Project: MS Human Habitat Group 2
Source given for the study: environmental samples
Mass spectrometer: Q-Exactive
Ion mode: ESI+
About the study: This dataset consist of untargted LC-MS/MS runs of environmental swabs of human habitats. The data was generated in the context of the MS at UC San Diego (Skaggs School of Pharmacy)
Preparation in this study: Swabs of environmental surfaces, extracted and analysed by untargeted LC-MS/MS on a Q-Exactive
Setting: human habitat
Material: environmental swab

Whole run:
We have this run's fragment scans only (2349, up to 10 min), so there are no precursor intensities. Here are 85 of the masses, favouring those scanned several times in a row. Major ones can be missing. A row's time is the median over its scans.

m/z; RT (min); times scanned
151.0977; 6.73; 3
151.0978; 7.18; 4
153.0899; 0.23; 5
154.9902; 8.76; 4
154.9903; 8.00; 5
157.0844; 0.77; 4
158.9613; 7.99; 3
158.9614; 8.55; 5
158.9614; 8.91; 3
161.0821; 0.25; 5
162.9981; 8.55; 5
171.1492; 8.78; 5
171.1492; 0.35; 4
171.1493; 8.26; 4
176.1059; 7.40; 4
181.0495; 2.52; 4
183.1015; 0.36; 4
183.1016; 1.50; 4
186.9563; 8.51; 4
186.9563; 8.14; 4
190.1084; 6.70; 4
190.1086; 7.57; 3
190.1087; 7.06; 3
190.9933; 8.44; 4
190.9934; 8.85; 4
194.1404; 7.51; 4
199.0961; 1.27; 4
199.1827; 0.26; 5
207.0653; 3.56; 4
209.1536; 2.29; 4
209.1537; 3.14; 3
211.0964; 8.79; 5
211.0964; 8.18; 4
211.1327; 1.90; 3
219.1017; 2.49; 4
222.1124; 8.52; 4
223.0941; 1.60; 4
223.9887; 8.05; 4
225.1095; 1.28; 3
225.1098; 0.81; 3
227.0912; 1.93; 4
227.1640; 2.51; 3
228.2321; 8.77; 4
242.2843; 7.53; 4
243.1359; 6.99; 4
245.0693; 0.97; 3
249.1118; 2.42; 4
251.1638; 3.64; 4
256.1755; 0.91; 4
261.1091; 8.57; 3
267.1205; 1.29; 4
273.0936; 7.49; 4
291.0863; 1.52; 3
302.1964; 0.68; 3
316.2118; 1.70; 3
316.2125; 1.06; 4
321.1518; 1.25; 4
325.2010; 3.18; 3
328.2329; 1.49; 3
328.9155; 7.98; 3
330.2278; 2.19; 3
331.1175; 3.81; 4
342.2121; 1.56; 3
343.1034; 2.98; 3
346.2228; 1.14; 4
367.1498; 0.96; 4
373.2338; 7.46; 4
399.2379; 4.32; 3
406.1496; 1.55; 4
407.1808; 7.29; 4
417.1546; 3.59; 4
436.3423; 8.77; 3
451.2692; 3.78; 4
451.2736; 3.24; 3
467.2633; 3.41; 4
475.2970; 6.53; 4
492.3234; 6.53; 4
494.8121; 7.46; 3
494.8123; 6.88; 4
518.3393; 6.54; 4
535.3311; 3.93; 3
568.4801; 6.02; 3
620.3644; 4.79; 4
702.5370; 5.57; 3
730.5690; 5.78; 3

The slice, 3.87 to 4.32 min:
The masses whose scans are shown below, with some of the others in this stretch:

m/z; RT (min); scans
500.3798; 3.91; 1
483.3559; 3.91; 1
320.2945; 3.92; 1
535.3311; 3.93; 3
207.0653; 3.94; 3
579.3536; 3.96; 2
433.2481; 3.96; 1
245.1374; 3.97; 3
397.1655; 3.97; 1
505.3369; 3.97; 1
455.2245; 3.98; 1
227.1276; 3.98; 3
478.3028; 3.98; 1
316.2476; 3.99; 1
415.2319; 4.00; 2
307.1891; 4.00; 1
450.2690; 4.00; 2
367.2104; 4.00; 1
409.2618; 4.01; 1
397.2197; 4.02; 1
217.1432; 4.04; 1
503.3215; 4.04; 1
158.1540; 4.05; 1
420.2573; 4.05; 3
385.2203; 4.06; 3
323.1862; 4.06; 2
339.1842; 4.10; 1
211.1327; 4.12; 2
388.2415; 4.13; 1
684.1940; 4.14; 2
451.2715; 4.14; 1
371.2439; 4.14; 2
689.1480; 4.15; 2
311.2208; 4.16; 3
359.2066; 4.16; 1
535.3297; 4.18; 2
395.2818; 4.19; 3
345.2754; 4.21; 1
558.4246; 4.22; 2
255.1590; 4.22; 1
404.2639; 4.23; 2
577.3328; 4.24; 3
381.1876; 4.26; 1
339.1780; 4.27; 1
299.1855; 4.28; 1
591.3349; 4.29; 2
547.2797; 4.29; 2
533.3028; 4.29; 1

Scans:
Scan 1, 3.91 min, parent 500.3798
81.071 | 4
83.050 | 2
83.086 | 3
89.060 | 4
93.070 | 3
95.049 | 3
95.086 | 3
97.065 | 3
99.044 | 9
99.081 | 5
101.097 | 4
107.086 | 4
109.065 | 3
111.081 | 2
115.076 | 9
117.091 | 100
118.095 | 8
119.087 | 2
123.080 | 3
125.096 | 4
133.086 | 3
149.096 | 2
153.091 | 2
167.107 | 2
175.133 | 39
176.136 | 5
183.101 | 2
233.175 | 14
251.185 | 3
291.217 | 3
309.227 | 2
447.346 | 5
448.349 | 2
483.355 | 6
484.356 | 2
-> Likely PPG (8), CC(O)COC(C)COC(C)COC(C)COC(C)COC(C)COC(C)COC(C)CO (C24H50O9, [M+NH4]+). Confidence 0.74. Class: Organooxygen compounds.
Peaks: 483.355: C24H51O9+ loss of NH3; 233.175: C12H25O4+; 175.133: C9H19O3+; 117.091: C6H13O2+; 115.076: C6H11O2+; 107.086: C8H11+; 99.081: C6H11O+; 99.044: C5H7O2+; 89.060: C4H9O2+
Chance of each structure for C24H50O9 [M+NH4]+: PPG (8), CC(O)COC(C)COC(C)COC(C)COC(C)COC(C)COC(C)COC(C)CO 74%; OCCCOCCCOCCCOCCCOCCCOCCCOCCCOCCCO 5%; CC(O)COC(C)COC(C)COC(C)COCC(C)OCC(C)OCC(C)OCC(C)O 4%; not listed 17%

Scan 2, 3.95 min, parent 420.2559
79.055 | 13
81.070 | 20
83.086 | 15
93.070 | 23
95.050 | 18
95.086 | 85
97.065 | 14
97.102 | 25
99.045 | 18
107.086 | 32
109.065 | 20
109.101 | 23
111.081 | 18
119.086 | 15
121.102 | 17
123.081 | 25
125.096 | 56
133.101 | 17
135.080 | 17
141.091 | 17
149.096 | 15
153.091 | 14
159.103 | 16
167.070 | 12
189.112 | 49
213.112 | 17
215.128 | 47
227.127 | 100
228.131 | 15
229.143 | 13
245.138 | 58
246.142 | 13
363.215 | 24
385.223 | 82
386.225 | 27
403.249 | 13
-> By mass alone: 149.096 C10H13O+, 141.091 C8H13O2+, 135.080 C9H11O+, 133.101 C10H13+, 121.102 C9H13+, 119.086 C9H11+, 111.081 C7H11O+, 109.101 C8H13+, 109.065 C7H9O+, 107.086 C8H11+, 99.045 C5H7O2+, 97.102 C7H13+, 97.065 C6H9O+, 95.086 C7H11+, 95.050 C6H7O+, 93.070 C7H9+, 83.086 C6H11+, 81.070 C6H9+, 79.055 C6H7+. Formula: undetermined. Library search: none.

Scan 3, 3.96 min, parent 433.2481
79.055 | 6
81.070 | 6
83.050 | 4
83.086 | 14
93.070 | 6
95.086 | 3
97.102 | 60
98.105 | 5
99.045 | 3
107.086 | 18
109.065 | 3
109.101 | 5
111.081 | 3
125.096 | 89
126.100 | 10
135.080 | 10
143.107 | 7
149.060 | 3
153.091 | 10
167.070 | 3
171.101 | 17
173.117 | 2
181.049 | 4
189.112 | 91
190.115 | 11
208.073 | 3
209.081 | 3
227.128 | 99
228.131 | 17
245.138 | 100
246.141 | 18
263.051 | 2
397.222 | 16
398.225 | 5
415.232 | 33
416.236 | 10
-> Probably not a sample metabolite as such: magnesium adduct ion, MgC18H39N3O5S+. Confidence 0.54.

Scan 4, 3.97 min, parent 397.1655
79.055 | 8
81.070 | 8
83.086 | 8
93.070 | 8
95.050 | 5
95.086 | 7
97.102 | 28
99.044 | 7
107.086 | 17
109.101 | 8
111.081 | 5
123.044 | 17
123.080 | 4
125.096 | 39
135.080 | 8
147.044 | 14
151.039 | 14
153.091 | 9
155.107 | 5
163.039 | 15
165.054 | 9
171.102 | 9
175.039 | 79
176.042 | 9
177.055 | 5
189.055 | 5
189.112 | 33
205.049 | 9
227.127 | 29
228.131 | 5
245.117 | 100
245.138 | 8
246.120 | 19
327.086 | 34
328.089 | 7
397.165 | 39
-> Best ion formula, uncertain: C23H25O6+. Confidence 0.56.
Peaks: 397.165: precursor; 327.086: C18H15O6+ loss of C5H10; 245.117: C15H17O3+ loss of C8H8O3; 227.127: C12H19O4+ loss of C11H6O2; 205.049: C11H9O4+ loss of C12H16O2; 189.112: C9H17O4+; 189.055: C11H9O3+; 177.055: C10H9O3+; 175.039: C10H7O3+; 171.102: C9H15O3+; 165.054: C9H9O3+; 163.039: C9H7O3+; 155.107: C9H15O2+; 153.091: C9H13O2+; 151.039: C8H7O3+; 147.044: C9H7O2+; 135.080: C9H11O+; 123.044: C7H7O2+; 111.081: C7H11O+; 109.101: C8H13+; 107.086: C8H11+; 99.044: C5H7O2+; 97.102: C7H13+; 95.086: C7H11+; 95.050: C6H7O+; 93.070: C7H9+; 83.086: C6H11+; 81.070: C6H9+; 79.055: C6H7+

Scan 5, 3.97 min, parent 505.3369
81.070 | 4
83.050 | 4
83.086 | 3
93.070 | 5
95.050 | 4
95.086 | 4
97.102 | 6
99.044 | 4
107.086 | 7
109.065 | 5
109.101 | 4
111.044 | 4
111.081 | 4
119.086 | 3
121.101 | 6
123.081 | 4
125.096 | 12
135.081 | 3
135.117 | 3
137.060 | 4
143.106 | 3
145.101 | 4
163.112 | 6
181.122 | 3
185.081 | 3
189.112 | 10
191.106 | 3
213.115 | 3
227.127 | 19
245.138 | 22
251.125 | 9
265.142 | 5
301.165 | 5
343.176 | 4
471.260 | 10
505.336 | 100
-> Appears at about the same time as scan 1, and together they fit one molecule, C24H50O9, as [M+NH4]+ there and [M+Na]+ here. Without that clue: Candidate ion formulas, none certain: C26H49O9+ 0.60. Top candidate: [M+H]+ of C26H48O9. Under C26H49O9+: assigned product ions: 301.165 C15H25O6+, 245.138 C12H21O5+, 227.127 C12H19O4+, 191.106 C12H15O2+, 189.112 C9H17O4+, 185.081 C9H13O4+, 181.122 C11H17O2+, 163.112 C11H15O+, 145.101 C11H13+, 143.106 C8H15O2+, 137.060 C8H9O2+, 135.117 C10H15+, 135.081 C9H11O+, 121.101 C9H13+, 119.086 C9H11+, 111.081 C7H11O+, 111.044 C6H7O2+, 109.101 C8H13+, 109.065 C7H9O+, 107.086 C8H11+, 99.044 C5H7O2+, 97.102 C7H13+, 95.086 C7H11+, 95.050 C6H7O+, 93.070 C7H9+, 83.086 C6H11+, 83.050 C5H7O+, 81.070 C6H9+. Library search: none.

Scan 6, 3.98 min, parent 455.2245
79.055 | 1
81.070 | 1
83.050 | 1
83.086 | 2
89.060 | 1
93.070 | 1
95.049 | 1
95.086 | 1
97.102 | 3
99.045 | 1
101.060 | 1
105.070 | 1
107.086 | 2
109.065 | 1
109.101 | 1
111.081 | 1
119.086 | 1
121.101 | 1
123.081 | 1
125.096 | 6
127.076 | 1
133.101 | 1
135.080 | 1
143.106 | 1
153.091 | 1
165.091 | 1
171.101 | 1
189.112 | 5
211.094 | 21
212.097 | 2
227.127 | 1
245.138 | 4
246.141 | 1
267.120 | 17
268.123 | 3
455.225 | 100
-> Best ion formula, uncertain: C21H36NaO9+.
Peaks: 455.225: precursor; 267.120: C12H20NaO5+ loss of C9H16O4; 245.138: C12H21O5+; 211.094: C9H16NaO4+; 189.112: C9H17O4+; 171.101: C9H15O3+; 165.091: C10H13O2+; 153.091: C9H13O2+; 135.080: C9H11O+; 111.081: C7H11O+; 109.101: C8H13+; 109.065: C7H9O+; 107.086: C8H11+; 101.060: C5H9O2+; 99.045: C5H7O2+; 97.102: C7H13+; 95.086: C7H11+; 95.049: C6H7O+; 93.070: C7H9+; 89.060: C4H9O2+; 83.086: C6H11+; 81.070: C6H9+

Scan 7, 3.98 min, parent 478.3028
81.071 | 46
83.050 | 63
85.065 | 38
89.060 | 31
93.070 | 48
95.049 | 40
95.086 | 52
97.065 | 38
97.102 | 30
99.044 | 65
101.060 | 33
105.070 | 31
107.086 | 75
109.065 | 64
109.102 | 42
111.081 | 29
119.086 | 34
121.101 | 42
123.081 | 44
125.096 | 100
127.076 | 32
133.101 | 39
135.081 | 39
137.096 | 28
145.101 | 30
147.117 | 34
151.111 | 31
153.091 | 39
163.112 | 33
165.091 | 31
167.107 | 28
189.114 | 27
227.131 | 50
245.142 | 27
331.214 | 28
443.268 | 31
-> Best ion formula, uncertain: C23H44NO9+. Confidence 0.58.
Peaks: 331.214: C20H29NO3+•; 245.142: C15H19NO2+•; 227.131: C15H17NO+•; 189.114: C12H15NO+•; 167.107: C10H15O2+; 165.091: C10H13O2+; 163.112: C11H15O+; 153.091: C9H13O2+; 151.111: C10H15O+; 147.117: C11H15+; 145.101: C11H13+; 137.096: C9H13O+; 135.081: C9H11O+; 133.101: C10H13+; 127.076: C7H11O2+; 121.101: C9H13+; 119.086: C9H11+; 111.081: C7H11O+; 109.102: C8H13+; 109.065: C7H9O+; 107.086: C8H11+; 105.070: C8H9+; 101.060: C5H9O2+; 99.044: C5H7O2+; 97.102: C7H13+; 97.065: C6H9O+; 95.086: C7H11+; 95.049: C6H7O+; 93.070: C7H9+; 89.060: C4H9O2+; 85.065: C5H9O+; 83.050: C5H7O+; 81.071: C6H9+

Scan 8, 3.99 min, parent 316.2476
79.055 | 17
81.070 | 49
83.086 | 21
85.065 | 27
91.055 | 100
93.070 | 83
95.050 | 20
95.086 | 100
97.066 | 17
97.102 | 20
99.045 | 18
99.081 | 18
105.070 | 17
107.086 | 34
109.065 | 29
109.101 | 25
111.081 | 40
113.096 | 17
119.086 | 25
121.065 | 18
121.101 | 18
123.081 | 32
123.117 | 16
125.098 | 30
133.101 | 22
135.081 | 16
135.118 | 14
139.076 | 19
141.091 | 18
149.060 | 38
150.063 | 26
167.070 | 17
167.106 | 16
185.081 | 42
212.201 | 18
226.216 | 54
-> Best ion formula, uncertain: C17H34NO4+. Confidence 0.79.
Peaks: 226.216: C14H28NO+ loss of C3H6O3; 212.201: C13H26NO+ loss of C4H8O3; 167.106: C10H15O2+; 167.070: C9H11O3+; 149.060: C9H9O2+; 141.091: C8H13O2+ loss of C9H21NO2; 139.076: C8H11O2+; 135.081: C9H11O+; 133.101: C10H13+; 123.117: C9H15+ loss of C8H19NO4; 121.101: C9H13+; 121.065: C8H9O+; 119.086: C9H11+; 113.096: C7H13O+; 111.081: C7H11O+; 109.101: C8H13+; 109.065: C7H9O+; 107.086: C8H11+; 105.070: C8H9+; 99.081: C6H11O+; 99.045: C5H7O2+; 97.102: C7H13+; 95.086: C7H11+; 95.050: C6H7O+; 93.070: C7H9+; 91.055: C7H7+; 85.065: C5H9O+; 83.086: C6H11+; 81.070: C6H9+; 79.055: C6H7+

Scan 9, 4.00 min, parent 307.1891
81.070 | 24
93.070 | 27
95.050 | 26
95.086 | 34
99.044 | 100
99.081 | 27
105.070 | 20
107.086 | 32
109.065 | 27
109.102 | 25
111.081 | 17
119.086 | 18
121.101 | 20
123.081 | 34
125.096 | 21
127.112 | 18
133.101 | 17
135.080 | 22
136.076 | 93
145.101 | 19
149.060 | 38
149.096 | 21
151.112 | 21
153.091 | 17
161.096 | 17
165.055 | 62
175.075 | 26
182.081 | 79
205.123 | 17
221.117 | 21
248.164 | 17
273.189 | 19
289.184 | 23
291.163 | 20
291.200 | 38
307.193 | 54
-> By mass alone: 151.112 C10H15O+, 149.096 C10H13O+, 145.101 C11H13+, 135.080 C9H11O+, 133.101 C10H13+, 127.112 C8H15O+, 121.101 C9H13+, 119.086 C9H11+, 111.081 C7H11O+, 109.102 C8H13+, 109.065 C7H9O+, 107.086 C8H11+, 105.070 C8H9+, 99.081 C6H11O+, 99.044 C5H7O2+, 95.086 C7H11+, 95.050 C6H7O+, 93.070 C7H9+, 81.070 C6H9+. Formula: undetermined. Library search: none.

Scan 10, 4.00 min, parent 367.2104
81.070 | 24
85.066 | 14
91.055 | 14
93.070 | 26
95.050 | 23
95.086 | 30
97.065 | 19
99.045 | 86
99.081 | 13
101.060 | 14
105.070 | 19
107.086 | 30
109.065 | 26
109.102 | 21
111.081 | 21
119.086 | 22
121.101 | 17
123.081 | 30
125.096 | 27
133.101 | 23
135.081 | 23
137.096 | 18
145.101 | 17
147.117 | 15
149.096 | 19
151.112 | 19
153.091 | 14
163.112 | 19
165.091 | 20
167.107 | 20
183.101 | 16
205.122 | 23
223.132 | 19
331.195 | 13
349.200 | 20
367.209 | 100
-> Losses from the precursor: H2O to 349.200. Candidate ion formulas, none certain: C20H31O6+ 0.85. Under C20H31O6+: peaks explained: 349.200 C20H29O5+, 223.132 C13H19O3+, 205.122 C13H17O2+, 183.101 C10H15O3+, 167.107 C10H15O2+, 165.091 C10H13O2+, 163.112 C11H15O+, 153.091 C9H13O2+, 151.112 C10H15O+, 149.096 C10H13O+, 147.117 C11H15+, 145.101 C11H13+, 137.096 C9H13O+, 135.081 C9H11O+, 133.101 C10H13+, 121.101 C9H13+, 119.086 C9H11+, 111.081 C7H11O+, 109.102 C8H13+, 109.065 C7H9O+, 107.086 C8H11+, 105.070 C8H9+, 101.060 C5H9O2+, 99.081 C6H11O+, 99.045 C5H7O2+, 97.065 C6H9O+, 95.086 C7H11+, 95.050 C6H7O+, 93.070 C7H9+, 91.055 C7H7+, 85.066 C5H9O+, 81.070 C6H9+. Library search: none. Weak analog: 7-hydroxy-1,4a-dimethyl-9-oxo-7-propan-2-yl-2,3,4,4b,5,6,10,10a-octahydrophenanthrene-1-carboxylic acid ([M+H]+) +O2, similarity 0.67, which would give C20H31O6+.

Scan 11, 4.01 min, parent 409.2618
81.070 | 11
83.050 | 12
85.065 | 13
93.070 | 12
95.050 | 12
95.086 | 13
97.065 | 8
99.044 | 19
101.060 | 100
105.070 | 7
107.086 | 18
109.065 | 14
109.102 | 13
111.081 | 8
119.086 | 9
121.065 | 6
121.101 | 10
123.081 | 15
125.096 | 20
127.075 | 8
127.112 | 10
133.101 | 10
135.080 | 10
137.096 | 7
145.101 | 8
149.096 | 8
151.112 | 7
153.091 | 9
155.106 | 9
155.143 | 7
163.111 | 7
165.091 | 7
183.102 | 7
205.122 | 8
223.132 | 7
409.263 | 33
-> Candidate ion formulas, none certain: C20H41O6S+ 0.83. Top candidate: [M+H]+ of C20H40O6S. Under C20H41O6S+: assigned product ions: 223.132 C13H19O3+, 205.122 C13H17O2+, 183.102 C10H15O3+, 165.091 C10H13O2+, 163.111 C11H15O+, 155.143 C10H19O+, 155.106 C9H15O2+, 153.091 C9H13O2+, 151.112 C10H15O+, 149.096 C10H13O+, 145.101 C11H13+, 137.096 C9H13O+, 135.080 C9H11O+, 133.101 C10H13+, 127.112 C8H15O+, 127.075 C7H11O2+, 121.101 C9H13+, 121.065 C8H9O+, 119.086 C9H11+, 111.081 C7H11O+, 109.102 C8H13+, 109.065 C7H9O+, 107.086 C8H11+, 105.070 C8H9+, 101.060 C5H9O2+, 99.044 C5H7O2+, 97.065 C6H9O+, 95.086 C7H11+, 95.050 C6H7O+, 93.070 C7H9+, 85.065 C5H9O+, 83.050 C5H7O+, 81.070 C6H9+. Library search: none.

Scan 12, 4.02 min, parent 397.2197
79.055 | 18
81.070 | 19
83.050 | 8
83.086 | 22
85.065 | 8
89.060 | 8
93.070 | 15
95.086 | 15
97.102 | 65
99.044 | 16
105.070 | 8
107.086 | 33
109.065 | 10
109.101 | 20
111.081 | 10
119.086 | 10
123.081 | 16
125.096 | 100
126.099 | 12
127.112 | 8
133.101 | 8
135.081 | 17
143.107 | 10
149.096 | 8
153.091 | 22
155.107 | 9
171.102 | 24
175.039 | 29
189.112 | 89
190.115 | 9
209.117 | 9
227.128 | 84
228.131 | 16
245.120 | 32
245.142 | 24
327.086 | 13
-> By mass alone: 171.102 C9H15O3+, 155.107 C9H15O2+, 149.096 C10H13O+, 143.107 C8H15O2+, 135.081 C9H11O+, 133.101 C10H13+, 127.112 C8H15O+, 119.086 C9H11+, 111.081 C7H11O+, 109.101 C8H13+, 109.065 C7H9O+, 107.086 C8H11+, 105.070 C8H9+, 99.044 C5H7O2+, 97.102 C7H13+, 95.086 C7H11+, 93.070 C7H9+, 89.060 C4H9O2+, 85.065 C5H9O+, 83.086 C6H11+, 83.050 C5H7O+, 81.070 C6H9+, 79.055 C6H7+. Candidate ion formulas, none certain: C19H34NaO7+ 0.18. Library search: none.

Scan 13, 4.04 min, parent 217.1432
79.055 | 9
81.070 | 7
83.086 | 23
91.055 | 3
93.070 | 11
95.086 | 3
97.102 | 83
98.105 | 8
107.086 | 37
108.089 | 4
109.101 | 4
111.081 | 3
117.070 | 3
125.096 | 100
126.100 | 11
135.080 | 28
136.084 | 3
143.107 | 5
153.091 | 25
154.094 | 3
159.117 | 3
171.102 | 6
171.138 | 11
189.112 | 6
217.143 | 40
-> [M+H]+ of C11H20O4; best candidate, uncertain: azelaic acid monoethyl ester, CCOC(=O)CCCCCCCC(=O)O. Confidence 0.55.
Peaks: 217.143: precursor; 189.112: C9H17O4+ loss of C2H4; 171.138: C10H19O2+ loss of CH2O2; 171.102: C9H15O3+ loss of C2H6O; 153.091: C9H13O2+; 143.107: C8H15O2+ loss of C3H6O2; 135.080: C9H11O+; 109.101: C8H13+ loss of C3H8O4; 107.086: C8H11+; 97.102: C7H13+ loss of C4H8O4; 93.070: C7H9+; 83.086: C6H11+ loss of C5H10O4; 81.070: C6H9+ loss of C5H12O4; 79.055: C6H7+
Chance of each structure for C11H20O4 [M+H]+: azelaic acid monoethyl ester, CCOC(=O)CCCCCCCC(=O)O 55%; Undecanedioic acid, O=C(O)CCCCCCCCCC(=O)O 3%; not listed 42%

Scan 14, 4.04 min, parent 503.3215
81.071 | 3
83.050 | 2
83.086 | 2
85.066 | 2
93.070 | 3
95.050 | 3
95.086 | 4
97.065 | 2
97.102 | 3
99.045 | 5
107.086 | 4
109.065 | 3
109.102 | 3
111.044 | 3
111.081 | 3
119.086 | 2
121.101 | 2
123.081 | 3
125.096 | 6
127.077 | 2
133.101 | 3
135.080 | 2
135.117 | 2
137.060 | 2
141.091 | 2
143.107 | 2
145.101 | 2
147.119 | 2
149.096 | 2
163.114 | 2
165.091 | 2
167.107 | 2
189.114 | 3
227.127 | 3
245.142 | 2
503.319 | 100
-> Candidate ion formulas, none certain: C26H47O9+ 0.79. Top candidate: [M+H]+ of C26H46O9. Under C26H47O9+: assigned ions: 227.127 C12H19O4+, 167.107 C10H15O2+, 165.091 C10H13O2+, 149.096 C10H13O+, 145.101 C11H13+, 143.107 C8H15O2+, 141.091 C8H13O2+, 137.060 C8H9O2+, 135.117 C10H15+, 135.080 C9H11O+, 133.101 C10H13+, 121.101 C9H13+, 119.086 C9H11+, 111.081 C7H11O+, 111.044 C6H7O2+, 109.102 C8H13+, 109.065 C7H9O+, 107.086 C8H11+, 99.045 C5H7O2+, 97.102 C7H13+, 97.065 C6H9O+, 95.086 C7H11+, 95.050 C6H7O+, 93.070 C7H9+, 83.086 C6H11+, 83.050 C5H7O+, 81.071 C6H9+. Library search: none.

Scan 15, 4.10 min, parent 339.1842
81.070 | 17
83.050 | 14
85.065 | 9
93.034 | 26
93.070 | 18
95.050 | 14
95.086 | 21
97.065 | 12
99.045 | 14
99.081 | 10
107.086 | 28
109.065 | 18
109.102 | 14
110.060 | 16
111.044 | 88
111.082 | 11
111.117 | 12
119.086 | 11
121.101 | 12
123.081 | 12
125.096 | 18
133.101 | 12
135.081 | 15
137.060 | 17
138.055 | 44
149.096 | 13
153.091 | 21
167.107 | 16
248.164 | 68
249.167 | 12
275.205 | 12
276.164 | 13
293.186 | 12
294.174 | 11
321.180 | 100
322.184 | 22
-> By mass alone: 149.096 C10H13O+, 138.055 C7H8NO2+, 135.081 C9H11O+, 133.101 C10H13+, 121.101 C9H13+, 119.086 C9H11+, 111.117 C8H15+, 111.044 C6H7O2+, 110.060 C6H8NO+, 109.102 C8H13+, 109.065 C7H9O+, 107.086 C8H11+, 99.081 C6H11O+, 99.045 C5H7O2+, 97.065 C6H9O+, 95.086 C7H11+, 95.050 C6H7O+, 93.070 C7H9+, 93.034 C6H5O+, 85.065 C5H9O+, 83.050 C5H7O+, 81.070 C6H9+. Formula: undetermined. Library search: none.

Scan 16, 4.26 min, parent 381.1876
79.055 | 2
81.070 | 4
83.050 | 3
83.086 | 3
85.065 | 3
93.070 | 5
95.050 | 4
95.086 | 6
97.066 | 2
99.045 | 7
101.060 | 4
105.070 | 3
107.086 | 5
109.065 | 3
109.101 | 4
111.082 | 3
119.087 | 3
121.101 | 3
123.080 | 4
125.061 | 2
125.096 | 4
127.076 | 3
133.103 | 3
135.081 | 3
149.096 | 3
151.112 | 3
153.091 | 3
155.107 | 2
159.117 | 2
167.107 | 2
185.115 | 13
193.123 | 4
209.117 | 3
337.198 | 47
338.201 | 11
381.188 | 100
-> Losses from the precursor: CO2 to 337.198. By mass alone: 155.107 C9H15O2+, 151.112 C10H15O+, 149.096 C10H13O+, 135.081 C9H11O+, 127.076 C7H11O2+, 121.101 C9H13+, 109.101 C8H13+, 109.065 C7H9O+, 107.086 C8H11+, 105.070 C8H9+, 101.060 C5H9O2+, 99.045 C5H7O2+, 95.086 C7H11+, 95.050 C6H7O+, 93.070 C7H9+, 85.065 C5H9O+, 83.086 C6H11+, 83.050 C5H7O+, 81.070 C6H9+. Formula: undetermined. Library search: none.

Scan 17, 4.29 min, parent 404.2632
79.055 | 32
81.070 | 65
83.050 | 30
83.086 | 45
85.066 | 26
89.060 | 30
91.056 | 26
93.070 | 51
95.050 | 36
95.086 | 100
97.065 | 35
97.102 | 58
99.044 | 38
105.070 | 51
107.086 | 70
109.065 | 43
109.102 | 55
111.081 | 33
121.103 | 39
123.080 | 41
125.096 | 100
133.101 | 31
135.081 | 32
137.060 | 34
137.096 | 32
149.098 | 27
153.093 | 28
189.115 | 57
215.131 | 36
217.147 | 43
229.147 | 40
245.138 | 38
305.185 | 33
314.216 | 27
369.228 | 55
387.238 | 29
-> Losses from the precursor: NH3 to 387.238, H2O + NH3 to 369.228. Candidate ion formulas, none certain: C20H38NO7+ 0.50. Under C20H38NO7+: assigned product ions: 387.238 C20H35O7+, 369.228 C20H33O6+, 245.138 C12H21O5+, 137.096 C9H13O+, 137.060 C8H9O2+, 135.081 C9H11O+, 133.101 C10H13+, 111.081 C7H11O+, 109.102 C8H13+, 109.065 C7H9O+, 107.086 C8H11+, 105.070 C8H9+, 99.044 C5H7O2+, 97.102 C7H13+, 97.065 C6H9O+, 95.086 C7H11+, 95.050 C6H7O+, 93.070 C7H9+, 89.060 C4H9O2+, 83.086 C6H11+, 83.050 C5H7O+, 81.070 C6H9+, 79.055 C6H7+. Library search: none.

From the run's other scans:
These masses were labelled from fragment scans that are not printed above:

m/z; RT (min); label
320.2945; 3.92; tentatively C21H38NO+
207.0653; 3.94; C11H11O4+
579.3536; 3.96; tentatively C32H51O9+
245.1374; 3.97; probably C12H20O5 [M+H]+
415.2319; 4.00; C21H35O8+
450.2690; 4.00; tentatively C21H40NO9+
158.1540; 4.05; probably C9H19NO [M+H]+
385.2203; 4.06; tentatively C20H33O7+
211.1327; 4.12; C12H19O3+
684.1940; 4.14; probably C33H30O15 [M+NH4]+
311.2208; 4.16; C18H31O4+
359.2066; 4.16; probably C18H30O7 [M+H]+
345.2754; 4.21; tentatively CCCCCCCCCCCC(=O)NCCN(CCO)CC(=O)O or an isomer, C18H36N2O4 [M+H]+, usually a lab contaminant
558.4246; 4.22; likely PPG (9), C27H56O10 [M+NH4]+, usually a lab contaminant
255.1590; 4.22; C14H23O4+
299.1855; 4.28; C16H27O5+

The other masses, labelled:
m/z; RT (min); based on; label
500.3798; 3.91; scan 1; likely PPG (8), C24H50O9 [M+NH4]+, usually a lab contaminant
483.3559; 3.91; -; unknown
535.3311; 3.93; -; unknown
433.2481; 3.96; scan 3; probably a magnesium adduct ion
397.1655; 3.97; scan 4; tentatively C23H25O6+
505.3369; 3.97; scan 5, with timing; probably [M+Na]+ of the molecule that gives 500.3798 (likely PPG (8)), usually a lab contaminant
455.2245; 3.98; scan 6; tentatively C21H36NaO9+
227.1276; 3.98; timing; probably [M+H-H2O]+ of the molecule that gives 245.1374 (C12H20O5)
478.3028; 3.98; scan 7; tentatively C23H44NO9+
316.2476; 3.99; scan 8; tentatively C17H34NO4+
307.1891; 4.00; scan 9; unknown
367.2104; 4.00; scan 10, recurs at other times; unknown (perhaps background, or a peak's tail)
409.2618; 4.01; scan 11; unknown
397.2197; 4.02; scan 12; unknown
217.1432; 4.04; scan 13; tentatively azelaic acid monoethyl ester, C11H20O4 [M+H]+
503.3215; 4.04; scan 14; unknown
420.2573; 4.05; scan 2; unknown
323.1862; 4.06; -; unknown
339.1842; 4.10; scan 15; unknown
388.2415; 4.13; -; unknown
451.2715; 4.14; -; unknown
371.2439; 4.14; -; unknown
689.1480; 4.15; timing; probably [M+Na]+ of the molecule that gives 684.1940 (C33H30O15)
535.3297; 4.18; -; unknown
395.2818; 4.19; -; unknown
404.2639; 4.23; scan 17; unknown
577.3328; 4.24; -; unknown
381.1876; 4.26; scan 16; unknown
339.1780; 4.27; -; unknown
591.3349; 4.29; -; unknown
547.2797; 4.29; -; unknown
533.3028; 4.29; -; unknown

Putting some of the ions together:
- At 3.91 min, 2 masses probably come from one molecule, likely PPG (8) (C24H50O9), usually a lab contaminant: 500.3798 [M+NH4]+ and 505.3369 [M+Na]+.
- At 3.97 min, 2 masses probably come from one molecule, C12H20O5: 245.1374 [M+H]+ and 227.1276 [M+H-H2O]+.
- At 4.14 min, 2 masses probably come from one molecule, C33H30O15: 684.1940 [M+NH4]+ and 689.1480 [M+Na]+.